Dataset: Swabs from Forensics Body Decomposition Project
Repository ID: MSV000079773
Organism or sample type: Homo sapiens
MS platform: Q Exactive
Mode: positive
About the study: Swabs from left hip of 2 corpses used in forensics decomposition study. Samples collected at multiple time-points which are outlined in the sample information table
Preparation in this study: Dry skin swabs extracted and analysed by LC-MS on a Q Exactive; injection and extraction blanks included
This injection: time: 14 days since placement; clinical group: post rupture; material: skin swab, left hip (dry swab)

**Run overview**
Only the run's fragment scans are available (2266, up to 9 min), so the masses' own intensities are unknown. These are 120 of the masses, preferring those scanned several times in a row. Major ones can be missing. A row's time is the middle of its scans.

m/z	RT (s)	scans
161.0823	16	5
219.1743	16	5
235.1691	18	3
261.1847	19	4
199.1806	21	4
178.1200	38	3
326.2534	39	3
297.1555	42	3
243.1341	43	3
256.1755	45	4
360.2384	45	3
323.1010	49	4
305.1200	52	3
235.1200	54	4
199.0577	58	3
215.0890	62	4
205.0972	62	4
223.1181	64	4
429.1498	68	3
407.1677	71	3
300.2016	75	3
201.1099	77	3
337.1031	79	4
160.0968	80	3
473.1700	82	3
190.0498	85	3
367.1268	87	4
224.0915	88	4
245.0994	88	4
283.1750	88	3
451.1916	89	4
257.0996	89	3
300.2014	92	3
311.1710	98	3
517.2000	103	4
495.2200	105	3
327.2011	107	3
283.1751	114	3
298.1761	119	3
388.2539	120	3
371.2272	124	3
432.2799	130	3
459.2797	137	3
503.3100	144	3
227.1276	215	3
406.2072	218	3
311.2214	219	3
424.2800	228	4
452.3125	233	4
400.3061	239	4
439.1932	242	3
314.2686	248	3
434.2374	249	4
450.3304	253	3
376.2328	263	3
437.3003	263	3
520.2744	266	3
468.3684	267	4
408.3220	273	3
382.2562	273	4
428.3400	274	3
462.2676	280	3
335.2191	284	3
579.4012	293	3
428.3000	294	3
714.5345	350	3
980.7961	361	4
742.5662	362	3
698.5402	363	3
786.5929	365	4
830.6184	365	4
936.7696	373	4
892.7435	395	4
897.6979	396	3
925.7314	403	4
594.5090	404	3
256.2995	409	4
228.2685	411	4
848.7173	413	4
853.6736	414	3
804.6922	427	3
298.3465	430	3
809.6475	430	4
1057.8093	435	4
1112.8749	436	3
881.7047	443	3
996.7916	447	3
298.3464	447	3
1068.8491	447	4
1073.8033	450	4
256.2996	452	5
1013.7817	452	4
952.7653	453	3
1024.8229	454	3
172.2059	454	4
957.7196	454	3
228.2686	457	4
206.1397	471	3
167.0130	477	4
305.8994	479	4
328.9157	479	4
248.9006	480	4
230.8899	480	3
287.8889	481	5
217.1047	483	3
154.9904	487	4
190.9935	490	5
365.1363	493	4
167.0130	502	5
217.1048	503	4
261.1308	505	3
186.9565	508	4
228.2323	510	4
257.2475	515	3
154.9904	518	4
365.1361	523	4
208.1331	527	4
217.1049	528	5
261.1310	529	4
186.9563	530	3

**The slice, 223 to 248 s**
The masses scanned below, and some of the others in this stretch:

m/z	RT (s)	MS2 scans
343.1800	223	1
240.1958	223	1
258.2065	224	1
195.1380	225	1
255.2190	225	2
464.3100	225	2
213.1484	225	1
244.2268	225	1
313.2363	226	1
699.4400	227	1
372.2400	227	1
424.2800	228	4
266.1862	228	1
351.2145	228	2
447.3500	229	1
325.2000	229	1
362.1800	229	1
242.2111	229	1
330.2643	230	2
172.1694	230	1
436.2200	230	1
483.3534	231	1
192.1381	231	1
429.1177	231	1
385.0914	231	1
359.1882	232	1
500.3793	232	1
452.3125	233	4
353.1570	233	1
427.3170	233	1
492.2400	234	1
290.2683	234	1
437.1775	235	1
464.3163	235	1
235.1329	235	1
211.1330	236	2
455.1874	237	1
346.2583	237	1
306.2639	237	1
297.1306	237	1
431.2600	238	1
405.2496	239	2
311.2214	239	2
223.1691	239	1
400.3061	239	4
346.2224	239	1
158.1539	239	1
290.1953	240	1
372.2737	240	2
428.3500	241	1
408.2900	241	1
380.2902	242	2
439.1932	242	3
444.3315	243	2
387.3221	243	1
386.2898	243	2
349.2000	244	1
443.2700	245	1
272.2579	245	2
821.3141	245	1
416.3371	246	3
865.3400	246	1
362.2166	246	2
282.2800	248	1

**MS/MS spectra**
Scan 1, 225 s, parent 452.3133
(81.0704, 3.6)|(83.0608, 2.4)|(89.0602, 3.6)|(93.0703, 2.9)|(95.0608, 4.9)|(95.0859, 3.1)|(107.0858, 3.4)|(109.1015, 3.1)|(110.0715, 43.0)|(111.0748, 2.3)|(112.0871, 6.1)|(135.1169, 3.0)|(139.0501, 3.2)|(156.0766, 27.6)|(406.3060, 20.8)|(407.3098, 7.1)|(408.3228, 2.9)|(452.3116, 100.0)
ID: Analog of C16:0 N-Acyl Histidine (CCCCCCCCCCCCCCCC(=O)NC(Cc1c[nH]cn1)C(=O)O); mass difference +58.0055, +C2H2O2. Likely C24H41N3O5, observed as [M+H]+. The scaffold is a hypothesis.
Peaks:
- 452.3116 = C24H42N3O5+ precursor
- 406.3060 = C23H40N3O3+
- 156.0766 = C6H10N3O2+
- 135.1169 = C10H15+
- 110.0715 = C5H8N3+
- 109.1015 = C8H13+
- 107.0858 = C8H11+
- 95.0859 = C7H11+
- 95.0608 = C5H7N2+
- 93.0703 = C7H9+
- 83.0608 = C4H7N2+
- 81.0704 = C6H9+

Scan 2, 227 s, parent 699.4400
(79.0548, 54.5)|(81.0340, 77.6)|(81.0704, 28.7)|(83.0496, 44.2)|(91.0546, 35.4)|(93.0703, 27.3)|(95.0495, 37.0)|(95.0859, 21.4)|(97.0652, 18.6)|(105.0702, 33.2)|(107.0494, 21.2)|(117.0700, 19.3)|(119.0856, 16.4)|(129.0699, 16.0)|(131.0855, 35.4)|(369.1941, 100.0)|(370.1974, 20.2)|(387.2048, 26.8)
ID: Fragments with one fitting formula: 131.0855 C10H11+, 129.0699 C10H9+, 119.0856 C9H11+, 117.0700 C9H9+, 105.0702 C8H9+, 97.0652 C6H9O+, 95.0859 C7H11+, 95.0495 C6H7O+, 93.0703 C7H9+, 91.0546 C7H7+, 83.0496 C5H7O+, 81.0704 C6H9+, 81.0340 C5H5O+, 79.0548 C6H7+. Possible markers: 91.0546 (benzyl or tropylium). No formula scored well. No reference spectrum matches.

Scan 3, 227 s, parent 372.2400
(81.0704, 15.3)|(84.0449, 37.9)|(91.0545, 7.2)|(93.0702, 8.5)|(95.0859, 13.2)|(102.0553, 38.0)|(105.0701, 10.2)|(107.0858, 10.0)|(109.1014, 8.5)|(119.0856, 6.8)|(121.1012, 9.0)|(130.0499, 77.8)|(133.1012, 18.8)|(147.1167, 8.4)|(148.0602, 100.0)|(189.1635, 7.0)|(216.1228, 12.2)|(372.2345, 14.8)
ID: C19H34NO6+; most likely C19H33NO6 as [M+H]+. No structure assigned. Estimated probability 0.85. Likely class: Carboxylic acids and derivatives.
Peaks:
- 372.2345 = C19H34NO6+ precursor
- 216.1228 = C10H18NO4+
- 189.1635 = C14H21+
- 148.0602 = C5H10NO4+
- 147.1167 = C11H15+
- 130.0499 = C5H8NO3+
- 121.1012 = C9H13+
- 119.0856 = C9H11+
- 109.1014 = C8H13+
- 107.0858 = C8H11+
- 105.0701 = C8H9+
- 102.0553 = C4H8NO2+
- 95.0859 = C7H11+
- 93.0702 = C7H9+
- 91.0545 = C7H7+
- 84.0449 = C4H6NO+
- 81.0704 = C6H9+

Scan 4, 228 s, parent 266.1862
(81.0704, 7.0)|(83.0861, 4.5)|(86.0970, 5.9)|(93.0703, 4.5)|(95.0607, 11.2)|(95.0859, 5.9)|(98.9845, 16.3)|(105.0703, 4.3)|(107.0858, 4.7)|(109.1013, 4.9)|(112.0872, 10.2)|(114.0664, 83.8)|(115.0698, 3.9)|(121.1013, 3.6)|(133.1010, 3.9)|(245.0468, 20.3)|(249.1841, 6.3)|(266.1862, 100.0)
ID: Fragments with one fitting formula: 109.1013 C8H13+, 107.0858 C8H11+, 105.0703 C8H9+, 95.0859 C7H11+, 95.0607 C5H7N2+, 93.0703 C7H9+, 86.0970 C5H12N+, 83.0861 C6H11+, 81.0704 C6H9+. Candidate ion formulas, none certain: C14H24N3O2+ 0.19. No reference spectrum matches.

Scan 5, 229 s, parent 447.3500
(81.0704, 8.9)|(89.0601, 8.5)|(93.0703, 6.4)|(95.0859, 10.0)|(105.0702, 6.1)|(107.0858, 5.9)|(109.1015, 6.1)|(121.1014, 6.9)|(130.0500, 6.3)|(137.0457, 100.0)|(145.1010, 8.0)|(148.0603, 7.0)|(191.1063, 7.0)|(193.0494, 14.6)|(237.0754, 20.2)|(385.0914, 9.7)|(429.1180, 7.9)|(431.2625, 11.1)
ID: Fragments with one fitting formula: 145.1010 C11H13+, 130.0500 C5H8NO3+, 121.1014 C9H13+, 109.1015 C8H13+, 107.0858 C8H11+, 105.0702 C8H9+, 95.0859 C7H11+, 93.0703 C7H9+, 89.0601 C4H9O2+, 81.0704 C6H9+. No formula scored well. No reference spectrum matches.

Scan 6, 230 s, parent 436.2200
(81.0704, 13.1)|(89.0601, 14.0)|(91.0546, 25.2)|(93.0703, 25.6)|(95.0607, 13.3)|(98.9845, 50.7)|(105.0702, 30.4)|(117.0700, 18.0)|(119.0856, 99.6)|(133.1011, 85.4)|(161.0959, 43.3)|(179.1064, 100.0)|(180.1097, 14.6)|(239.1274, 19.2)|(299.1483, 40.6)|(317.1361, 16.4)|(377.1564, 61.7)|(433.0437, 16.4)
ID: Fragments with one fitting formula: 119.0856 C9H11+, 117.0700 C9H9+, 105.0702 C8H9+, 95.0607 C5H7N2+, 93.0703 C7H9+, 91.0546 C7H7+, 89.0601 C4H9O2+, 81.0704 C6H9+. Possible markers: 91.0546 (benzyl or tropylium). No formula scored well. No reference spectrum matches.

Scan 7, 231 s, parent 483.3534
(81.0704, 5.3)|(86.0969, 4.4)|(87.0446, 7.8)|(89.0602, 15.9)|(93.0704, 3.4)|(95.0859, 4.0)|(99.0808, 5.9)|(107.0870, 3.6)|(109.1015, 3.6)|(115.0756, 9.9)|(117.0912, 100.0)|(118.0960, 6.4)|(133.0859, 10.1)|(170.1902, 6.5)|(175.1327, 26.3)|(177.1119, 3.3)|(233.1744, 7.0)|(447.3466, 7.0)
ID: [M+H]+ of C24H50O9; best candidate, uncertain: PPG (8), CC(O)COC(C)COC(C)COC(C)COC(C)COC(C)COC(C)COC(C)CO. Estimated probability 0.61. Likely class: Organooxygen compounds.
Peaks:
- 233.1744 = C12H25O4+
- 175.1327 = C9H19O3+
- 117.0912 = C6H13O2+
- 115.0756 = C6H11O2+
- 99.0808 = C6H11O+
- 95.0859 = C7H11+
- 89.0602 = C4H9O2+
- 87.0446 = C4H7O2+
- 81.0704 = C6H9+
Chance of each structure for C24H50O9 [M+H]+:
- 0.61 PPG (8), CC(O)COC(C)COC(C)COC(C)COC(C)COC(C)COC(C)COC(C)CO
- 0.03 OCCCOCCCOCCCOCCCOCCCOCCCOCCCOCCCO
- 0.03 CC(O)COC(C)COC(C)COC(C)COCC(C)OCC(C)OCC(C)OCC(C)O
- 0.33 something else

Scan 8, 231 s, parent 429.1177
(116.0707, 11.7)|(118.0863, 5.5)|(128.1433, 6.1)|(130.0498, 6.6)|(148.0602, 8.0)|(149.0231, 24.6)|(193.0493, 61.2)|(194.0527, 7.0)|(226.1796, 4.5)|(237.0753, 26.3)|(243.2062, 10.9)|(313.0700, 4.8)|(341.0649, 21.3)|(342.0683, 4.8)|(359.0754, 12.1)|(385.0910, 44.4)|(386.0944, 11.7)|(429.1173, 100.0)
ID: C22H21O9+; most likely C22H20O9 as [M+H]+. No structure assigned. Estimated probability 0.89.
Peaks:
- 429.1173 = C22H21O9+ precursor
- 385.0910 = C20H17O8+
- 359.0754 = C18H15O8+
- 341.0649 = C18H13O7+
- 313.0700 = C17H13O6+
- 237.0753 = C12H13O5+
- 193.0493 = C10H9O4+
- 149.0231 = C8H5O3+
Chance of each structure for C22H20O9 [M+H]+:
- 0.52 O=C1OCCOCCOC(=O)c2ccc(cc2)C(=O)OCCOC(=O)c2ccc1cc2
- 0.08 O=C1OCCOCCOC(=O)c2cccc(c2)C(=O)OCCOC(=O)c2cccc1c2
- 0.40 something else

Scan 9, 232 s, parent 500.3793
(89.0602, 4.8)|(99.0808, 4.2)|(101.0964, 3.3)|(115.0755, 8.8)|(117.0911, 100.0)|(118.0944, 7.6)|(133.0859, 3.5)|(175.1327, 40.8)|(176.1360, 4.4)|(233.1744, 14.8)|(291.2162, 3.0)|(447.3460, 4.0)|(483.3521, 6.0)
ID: Appears at about the same time as scan 7, and the two masses fit one molecule, C24H50O9, as [M+H]+ there and [M+NH4]+ here. Likely PPG (8), CC(O)COC(C)COC(C)COC(C)COC(C)COC(C)COC(C)COC(C)CO (C24H50O9, [M+NH4]+). Estimated probability 0.76. Likely class: Organooxygen compounds.
Peaks:
- 483.3521 = C24H51O9+
- 233.1744 = C12H25O4+
- 175.1327 = C9H19O3+
- 117.0911 = C6H13O2+
- 115.0755 = C6H11O2+
- 99.0808 = C6H11O+
- 89.0602 = C4H9O2+ (*COC(C)CO)
Chance of each structure for C24H50O9 [M+NH4]+:
- 0.76 PPG (8), CC(O)COC(C)COC(C)COC(C)COC(C)COC(C)COC(C)COC(C)CO
- 0.05 OCCCOCCCOCCCOCCCOCCCOCCCOCCCOCCCO
- 0.04 CC(O)COC(C)COC(C)COC(C)COCC(C)OCC(C)OCC(C)OCC(C)O
- 0.15 something else

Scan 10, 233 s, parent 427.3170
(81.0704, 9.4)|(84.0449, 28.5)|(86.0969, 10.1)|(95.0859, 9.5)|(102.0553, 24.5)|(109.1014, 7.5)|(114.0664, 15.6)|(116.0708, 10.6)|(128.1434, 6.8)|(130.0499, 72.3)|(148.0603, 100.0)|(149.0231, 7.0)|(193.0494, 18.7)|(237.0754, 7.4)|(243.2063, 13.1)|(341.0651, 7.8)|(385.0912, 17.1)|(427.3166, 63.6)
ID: Fragments with one fitting formula: 130.0499 C5H8NO3+, 128.1434 C8H18N+, 116.0708 C5H10NO2+, 109.1014 C8H13+, 102.0553 C4H8NO2+, 95.0859 C7H11+, 86.0969 C5H12N+, 84.0449 C4H6NO+, 81.0704 C6H9+. Possible markers: 84.0449 (glutamate or glutamine fragment). No formula scored well. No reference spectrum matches.

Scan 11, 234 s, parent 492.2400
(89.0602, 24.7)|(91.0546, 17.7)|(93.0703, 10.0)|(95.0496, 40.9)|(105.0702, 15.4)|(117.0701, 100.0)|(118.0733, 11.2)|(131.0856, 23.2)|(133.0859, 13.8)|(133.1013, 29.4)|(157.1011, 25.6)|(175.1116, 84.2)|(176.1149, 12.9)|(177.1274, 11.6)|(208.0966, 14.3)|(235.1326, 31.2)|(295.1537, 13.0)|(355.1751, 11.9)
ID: C22H38NO11+; most likely C22H34O11 as [M+NH4]+. No structure assigned. Estimated probability 0.85.
Peaks:
- 355.1751 = C18H27O7+
- 295.1537 = C16H23O5+
- 235.1326 = C14H19O3+
- 208.0966 = C11H14NO3+
- 177.1274 = C12H17O+
- 175.1116 = C12H15O+
- 157.1011 = C12H13+
- 131.0856 = C10H11+
- 117.0701 = C9H9+
- 105.0702 = C8H9+
- 95.0496 = C6H7O+
- 93.0703 = C7H9+
- 91.0546 = C7H7+
- 89.0602 = C4H9O2+

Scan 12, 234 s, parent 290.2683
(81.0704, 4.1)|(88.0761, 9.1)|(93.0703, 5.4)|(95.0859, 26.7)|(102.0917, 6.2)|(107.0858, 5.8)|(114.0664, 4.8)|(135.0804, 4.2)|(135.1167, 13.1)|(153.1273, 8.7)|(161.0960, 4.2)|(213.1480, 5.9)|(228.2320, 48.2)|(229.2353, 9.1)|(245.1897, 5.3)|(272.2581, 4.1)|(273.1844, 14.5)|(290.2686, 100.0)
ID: Tentative composition C16H36NO3+. Estimated probability 0.70.
Peaks:
- 290.2686 = C16H36NO3+ precursor
- 272.2581 = C16H34NO2+
- 228.2320 = C14H30NO+
- 153.1273 = C10H17O+
- 135.1167 = C10H15+
- 107.0858 = C8H11+
- 102.0917 = C5H12NO+
- 95.0859 = C7H11+
- 93.0703 = C7H9+
- 88.0761 = C4H10NO+
- 81.0704 = C6H9+
Chance of each structure for C16H35NO3 [M+H]+:
- 0.49 2-[decyl-[2-(2-hydroxyethoxy)ethyl]amino]ethanol, CCCCCCCCCCN(CCO)CCOCCO
- 0.51 something else

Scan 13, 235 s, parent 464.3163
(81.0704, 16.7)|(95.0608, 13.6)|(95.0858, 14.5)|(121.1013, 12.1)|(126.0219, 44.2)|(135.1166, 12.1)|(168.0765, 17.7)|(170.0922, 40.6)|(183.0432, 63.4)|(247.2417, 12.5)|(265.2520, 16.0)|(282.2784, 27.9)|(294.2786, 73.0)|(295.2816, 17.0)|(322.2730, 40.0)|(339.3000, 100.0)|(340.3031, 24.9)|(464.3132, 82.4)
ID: Fragments with one fitting formula: 170.0922 C7H12N3O2+, 168.0765 C7H10N3O2+, 135.1166 C10H15+, 121.1013 C9H13+, 95.0858 C7H11+, 95.0608 C5H7N2+, 81.0704 C6H9+. No formula scored well. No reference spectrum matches.

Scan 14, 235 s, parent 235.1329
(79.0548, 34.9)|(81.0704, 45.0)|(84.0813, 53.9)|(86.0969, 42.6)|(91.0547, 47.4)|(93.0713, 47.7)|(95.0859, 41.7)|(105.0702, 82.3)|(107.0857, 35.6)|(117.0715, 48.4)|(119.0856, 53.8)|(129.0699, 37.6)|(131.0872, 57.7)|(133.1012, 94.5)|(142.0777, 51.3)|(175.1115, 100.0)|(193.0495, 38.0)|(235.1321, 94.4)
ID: Precursor loses C2H4O2 to 175.1115. Fragments with one fitting formula: 129.0699 C10H9+, 119.0856 C9H11+, 107.0857 C8H11+, 105.0702 C8H9+, 95.0859 C7H11+, 91.0547 C7H7+, 86.0969 C5H12N+, 84.0813 C5H10N+, 81.0704 C6H9+, 79.0548 C6H7+. Possible markers: 91.0547 (benzyl or tropylium), 86.0969 (leucine or isoleucine immonium), 84.0813 (lysine or pipecolate immonium). No formula scored well. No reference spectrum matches.

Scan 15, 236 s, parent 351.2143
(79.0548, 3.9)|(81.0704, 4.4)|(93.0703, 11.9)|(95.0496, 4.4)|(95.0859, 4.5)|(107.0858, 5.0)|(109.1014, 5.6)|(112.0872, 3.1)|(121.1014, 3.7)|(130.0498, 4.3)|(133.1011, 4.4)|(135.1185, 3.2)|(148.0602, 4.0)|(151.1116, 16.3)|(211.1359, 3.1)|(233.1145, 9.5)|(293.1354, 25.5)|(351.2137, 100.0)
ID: Fragments with one fitting formula: 130.0498 C5H8NO3+, 121.1014 C9H13+, 109.1014 C8H13+, 107.0858 C8H11+, 95.0859 C7H11+, 95.0496 C6H7O+, 93.0703 C7H9+, 81.0704 C6H9+, 79.0548 C6H7+. No formula scored well. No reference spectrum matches.

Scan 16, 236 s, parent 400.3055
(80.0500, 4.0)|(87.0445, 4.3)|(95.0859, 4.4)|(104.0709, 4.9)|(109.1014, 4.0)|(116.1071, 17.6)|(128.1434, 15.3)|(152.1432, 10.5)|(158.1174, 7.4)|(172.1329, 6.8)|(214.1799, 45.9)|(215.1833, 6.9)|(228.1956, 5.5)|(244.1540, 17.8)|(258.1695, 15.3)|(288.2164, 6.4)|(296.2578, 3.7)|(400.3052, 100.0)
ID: C22H42NO5+; most likely C22H42NO5 as [M]+. No structure assigned. Estimated probability 0.76.
Peaks:
- 400.3052 = C22H42NO5+ precursor
- 296.2578 = C18H34NO2+
- 288.2164 = C15H30NO4+
- 258.1695 = C13H24NO4+
- 244.1540 = C12H22NO4+
- 228.1956 = C13H26NO2+
- 214.1799 = C12H24NO2+
- 172.1329 = C9H18NO2+
- 158.1174 = C8H16NO2+
- 152.1432 = C10H18N+
- 128.1434 = C8H18N+
- 116.1071 = C6H14NO+
- 109.1014 = C8H13+
- 104.0709 = C4H10NO2+
- 95.0859 = C7H11+
- 87.0445 = C4H7O2+
- 80.0500 = C5H6N+
Chance of each structure for C22H42NO5 [M]+:
- 0.13 CCC=CCCC(O)C[N+](CCO)(CC(O)CCC=CCC)C(CC)C(=O)O
- 0.87 something else

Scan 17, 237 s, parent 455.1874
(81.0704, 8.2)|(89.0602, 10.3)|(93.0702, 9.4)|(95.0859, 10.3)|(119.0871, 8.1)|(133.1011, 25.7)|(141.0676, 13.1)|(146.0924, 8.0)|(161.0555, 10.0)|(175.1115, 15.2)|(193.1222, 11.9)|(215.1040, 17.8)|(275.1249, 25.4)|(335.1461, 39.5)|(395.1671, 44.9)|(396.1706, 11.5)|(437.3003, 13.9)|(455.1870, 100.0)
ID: Precursor loses C2H4O2 to 395.1671, C6H12O6 to 275.1249. Fragments with one fitting formula: 146.0924 C5H12N3O2+, 95.0859 C7H11+, 93.0702 C7H9+, 89.0602 C4H9O2+, 81.0704 C6H9+. Possible markers: 89.0602 (polyethylene glycol unit). No formula scored well. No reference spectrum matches.

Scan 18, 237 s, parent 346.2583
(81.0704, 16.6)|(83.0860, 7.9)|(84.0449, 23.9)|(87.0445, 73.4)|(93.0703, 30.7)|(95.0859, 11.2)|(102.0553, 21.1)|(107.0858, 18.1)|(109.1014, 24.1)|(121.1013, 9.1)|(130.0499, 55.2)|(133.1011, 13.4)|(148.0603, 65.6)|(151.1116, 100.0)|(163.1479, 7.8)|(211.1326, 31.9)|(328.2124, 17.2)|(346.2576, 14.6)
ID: Tentative composition C18H36NO5+. A better scan would help confirm this. Estimated probability 0.63.
Peaks:
- 346.2576 = C18H36NO5+ precursor
- 163.1479 = C12H19+
- 151.1116 = C10H15O+
- 121.1013 = C9H13+
- 109.1014 = C8H13+
- 107.0858 = C8H11+
- 95.0859 = C7H11+
- 93.0703 = C7H9+
- 87.0445 = C4H7O2+
- 83.0860 = C6H11+
- 81.0704 = C6H9+

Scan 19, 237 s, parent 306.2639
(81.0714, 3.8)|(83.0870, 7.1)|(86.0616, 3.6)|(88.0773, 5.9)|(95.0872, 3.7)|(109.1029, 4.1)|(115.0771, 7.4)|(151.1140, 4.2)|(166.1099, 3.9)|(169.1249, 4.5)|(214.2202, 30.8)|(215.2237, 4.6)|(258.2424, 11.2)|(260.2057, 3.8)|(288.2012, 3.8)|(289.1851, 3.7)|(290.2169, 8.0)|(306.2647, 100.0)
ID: Tentative composition C16H36NO4+. The call may need more than this one scan.

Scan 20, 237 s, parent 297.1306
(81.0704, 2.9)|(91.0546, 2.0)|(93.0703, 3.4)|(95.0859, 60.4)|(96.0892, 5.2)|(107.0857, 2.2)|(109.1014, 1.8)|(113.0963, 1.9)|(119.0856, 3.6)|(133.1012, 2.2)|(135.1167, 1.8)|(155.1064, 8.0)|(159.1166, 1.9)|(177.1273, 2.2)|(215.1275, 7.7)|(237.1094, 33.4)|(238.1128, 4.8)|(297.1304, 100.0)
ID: C13H22NaO6+; most likely C13H22O6 as [M+Na]+. No structure assigned. Estimated probability 0.85.
Peaks:
- 297.1304 = C13H22NaO6+ precursor
- 237.1094 = C11H18NaO4+
- 215.1275 = C11H19O4+
- 155.1064 = C9H15O2+
- 119.0856 = C9H11+
- 95.0859 = C7H11+
- 93.0703 = C7H9+
- 81.0704 = C6H9+
Chance of each structure for C13H22O6 [M+Na]+:
- 0.05 (3,5-diacetyloxy-2,4-dimethylpentyl) acetate, CC(=O)OCC(C)C(OC(C)=O)C(C)COC(C)=O
- 0.05 2,2-bis(acetyloxymethyl)pentyl acetate, CCCC(COC(C)=O)(COC(C)=O)COC(C)=O
- 0.04 4,7-diacetyloxyheptyl acetate, CC(=O)OCCCC(CCCOC(C)=O)OC(C)=O
- 0.86 something else

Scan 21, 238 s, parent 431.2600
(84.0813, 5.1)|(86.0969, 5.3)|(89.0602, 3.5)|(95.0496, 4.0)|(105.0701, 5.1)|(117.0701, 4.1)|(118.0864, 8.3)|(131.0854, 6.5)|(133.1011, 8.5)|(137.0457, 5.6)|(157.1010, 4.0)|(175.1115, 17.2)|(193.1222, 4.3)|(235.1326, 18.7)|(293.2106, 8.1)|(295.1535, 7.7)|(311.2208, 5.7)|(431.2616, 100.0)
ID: Fragments with one fitting formula: 157.1010 C12H13+, 131.0854 C10H11+, 118.0864 C5H12NO2+, 117.0701 C9H9+, 105.0701 C8H9+, 95.0496 C6H7O+, 89.0602 C4H9O2+, 86.0969 C5H12N+, 84.0813 C5H10N+. Possible markers: 89.0602 (polyethylene glycol unit), 86.0969 (leucine or isoleucine immonium), 84.0813 (lysine or pipecolate immonium). No formula scored well. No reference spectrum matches.

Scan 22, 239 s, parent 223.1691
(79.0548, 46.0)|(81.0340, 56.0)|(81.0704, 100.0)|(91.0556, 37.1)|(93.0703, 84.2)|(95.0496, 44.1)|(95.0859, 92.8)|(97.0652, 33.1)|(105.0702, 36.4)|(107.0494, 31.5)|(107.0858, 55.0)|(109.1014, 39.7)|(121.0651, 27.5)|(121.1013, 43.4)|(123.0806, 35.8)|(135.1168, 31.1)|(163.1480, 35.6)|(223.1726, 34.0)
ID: Precursor loses C2H4O2 to 163.1480. Fragments with one fitting formula: 163.1480 C12H19+, 135.1168 C10H15+, 121.1013 C9H13+, 109.1014 C8H13+, 107.0858 C8H11+, 105.0702 C8H9+, 97.0652 C6H9O+, 95.0859 C7H11+, 95.0496 C6H7O+, 93.0703 C7H9+, 81.0704 C6H9+, 81.0340 C5H5O+, 79.0548 C6H7+. No formula scored well. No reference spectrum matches.

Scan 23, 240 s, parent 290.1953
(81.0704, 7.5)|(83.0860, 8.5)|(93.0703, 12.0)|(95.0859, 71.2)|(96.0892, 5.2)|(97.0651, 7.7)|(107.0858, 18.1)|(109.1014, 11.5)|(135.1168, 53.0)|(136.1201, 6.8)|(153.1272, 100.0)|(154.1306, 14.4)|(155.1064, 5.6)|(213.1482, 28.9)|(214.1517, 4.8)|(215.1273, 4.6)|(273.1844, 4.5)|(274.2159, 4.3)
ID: C14H28NO5+; most likely C14H24O5 as [M+NH4]+. No structure assigned. Estimated probability 0.80.
Peaks:
- 215.1273 = C11H19O4+
- 213.1482 = C12H21O3+
- 155.1064 = C9H15O2+
- 153.1272 = C10H17O+
- 135.1168 = C10H15+
- 109.1014 = C8H13+
- 107.0858 = C8H11+
- 97.0651 = C6H9O+
- 95.0859 = C7H11+
- 93.0703 = C7H9+
- 83.0860 = C6H11+
- 81.0704 = C6H9+

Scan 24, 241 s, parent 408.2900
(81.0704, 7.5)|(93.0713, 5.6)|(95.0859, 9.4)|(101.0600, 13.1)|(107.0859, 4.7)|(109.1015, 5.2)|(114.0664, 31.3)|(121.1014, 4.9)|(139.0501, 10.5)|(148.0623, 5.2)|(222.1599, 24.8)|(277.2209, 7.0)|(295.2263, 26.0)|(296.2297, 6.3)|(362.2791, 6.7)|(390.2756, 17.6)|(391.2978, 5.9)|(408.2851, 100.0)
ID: Fragments with one fitting formula: 139.0501 C6H7N2O2+, 121.1014 C9H13+, 109.1015 C8H13+, 107.0859 C8H11+, 101.0600 C5H9O2+, 95.0859 C7H11+, 81.0704 C6H9+. No formula scored well. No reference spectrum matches.

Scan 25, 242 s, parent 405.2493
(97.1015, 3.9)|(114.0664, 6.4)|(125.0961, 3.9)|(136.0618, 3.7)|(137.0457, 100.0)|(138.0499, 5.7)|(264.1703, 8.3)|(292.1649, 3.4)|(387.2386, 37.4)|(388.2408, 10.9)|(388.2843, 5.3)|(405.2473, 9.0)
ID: C21H33N4O4+; most likely C21H32N4O4 as [M+H]+. No structure assigned. Estimated probability 0.78.
Peaks:
- 405.2473 = C21H33N4O4+ precursor
- 387.2386 = C21H31N4O3+
- 264.1703 = C14H22N3O2+
- 137.0457 = C5H5N4O+
- 114.0664 = C4H8N3O+
Chance of each structure for C21H32N4O4 [M+H]+:
- 0.07 O=C(O)CCCCCCCCCCCCCCC(=O)n1cnc2c(=O)[nH]cnc21 (in silico)
- 0.03 CCCCCCC(C(=O)CCCCCCCC(=O)O)n1cnc2c(=O)[nH]cnc21 (in silico)
- 0.90 something else

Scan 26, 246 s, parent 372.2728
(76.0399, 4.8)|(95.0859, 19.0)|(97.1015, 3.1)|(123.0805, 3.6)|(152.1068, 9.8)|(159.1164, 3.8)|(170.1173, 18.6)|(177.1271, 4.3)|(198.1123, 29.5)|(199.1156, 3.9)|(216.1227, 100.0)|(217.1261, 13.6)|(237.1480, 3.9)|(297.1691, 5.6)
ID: Tentative composition C20H38NO5+. Estimated probability 0.59.
Peaks:
- 216.1227 = C10H18NO4+
- 198.1123 = C10H16NO3+
- 177.1271 = C12H17O+
- 170.1173 = C9H16NO2+
- 152.1068 = C9H14NO+
- 95.0859 = C7H11+
- 76.0399 = C2H6NO2+

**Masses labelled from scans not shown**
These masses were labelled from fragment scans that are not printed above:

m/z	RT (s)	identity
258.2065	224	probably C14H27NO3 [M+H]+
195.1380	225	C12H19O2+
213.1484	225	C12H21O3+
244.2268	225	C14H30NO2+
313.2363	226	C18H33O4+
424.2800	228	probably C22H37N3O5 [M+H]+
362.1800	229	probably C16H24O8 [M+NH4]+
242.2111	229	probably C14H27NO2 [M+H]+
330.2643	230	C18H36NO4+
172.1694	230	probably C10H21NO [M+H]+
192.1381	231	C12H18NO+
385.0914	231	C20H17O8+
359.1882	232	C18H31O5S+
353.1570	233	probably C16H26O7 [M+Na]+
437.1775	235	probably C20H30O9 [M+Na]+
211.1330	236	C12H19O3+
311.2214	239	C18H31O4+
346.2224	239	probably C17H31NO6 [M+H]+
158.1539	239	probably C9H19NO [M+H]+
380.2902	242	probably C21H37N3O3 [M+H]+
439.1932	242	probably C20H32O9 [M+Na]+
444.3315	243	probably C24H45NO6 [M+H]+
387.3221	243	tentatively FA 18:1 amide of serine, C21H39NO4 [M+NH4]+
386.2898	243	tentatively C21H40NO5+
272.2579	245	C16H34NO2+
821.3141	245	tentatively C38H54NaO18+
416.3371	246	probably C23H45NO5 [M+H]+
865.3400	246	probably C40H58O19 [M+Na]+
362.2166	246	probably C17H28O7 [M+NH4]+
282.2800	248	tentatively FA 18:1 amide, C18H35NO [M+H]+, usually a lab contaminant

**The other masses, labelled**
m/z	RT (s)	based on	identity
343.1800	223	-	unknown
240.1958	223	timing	probably [M+H-H2O]+ of the molecule that gives 258.2065 (C14H27NO3)
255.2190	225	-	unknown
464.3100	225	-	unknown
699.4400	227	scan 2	unknown
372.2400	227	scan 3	probably C19H33NO6 [M+H]+
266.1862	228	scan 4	unknown
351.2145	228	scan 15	unknown
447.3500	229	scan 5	unknown
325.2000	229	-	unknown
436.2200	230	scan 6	unknown
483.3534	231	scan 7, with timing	probably [M+H]+ of the molecule that gives 500.3793 (likely PPG (8)), usually a lab contaminant
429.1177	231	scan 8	probably C22H20O9 [M+H]+
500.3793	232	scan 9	likely PPG (8), C24H50O9 [M+NH4]+, usually a lab contaminant
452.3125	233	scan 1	probably C24H41N3O5 [M+H]+
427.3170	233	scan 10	unknown
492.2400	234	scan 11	probably C22H34O11 [M+NH4]+
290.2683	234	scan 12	tentatively C16H36NO3+
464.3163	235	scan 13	unknown
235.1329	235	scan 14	unknown
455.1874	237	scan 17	unknown
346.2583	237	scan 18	tentatively C18H36NO5+
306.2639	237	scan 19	tentatively C16H36NO4+
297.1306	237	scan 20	probably C13H22O6 [M+Na]+
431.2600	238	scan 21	unknown
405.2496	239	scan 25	probably C21H32N4O4 [M+H]+
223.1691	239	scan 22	unknown
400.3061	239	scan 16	probably C22H42NO5 [M]+
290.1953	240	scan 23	probably C14H24O5 [M+NH4]+
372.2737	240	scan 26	tentatively C20H38NO5+
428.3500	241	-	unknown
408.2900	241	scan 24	unknown
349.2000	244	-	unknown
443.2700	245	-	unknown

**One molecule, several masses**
- At 224 s, 2 masses probably come from one molecule, C14H27NO3: 258.2065 [M+H]+ and 240.1958 [M+H-H2O]+.
- At 232 s, 2 masses probably come from one molecule, likely PPG (8) (C24H50O9), usually a lab contaminant: 500.3793 [M+NH4]+ and 483.3534 [M+H]+.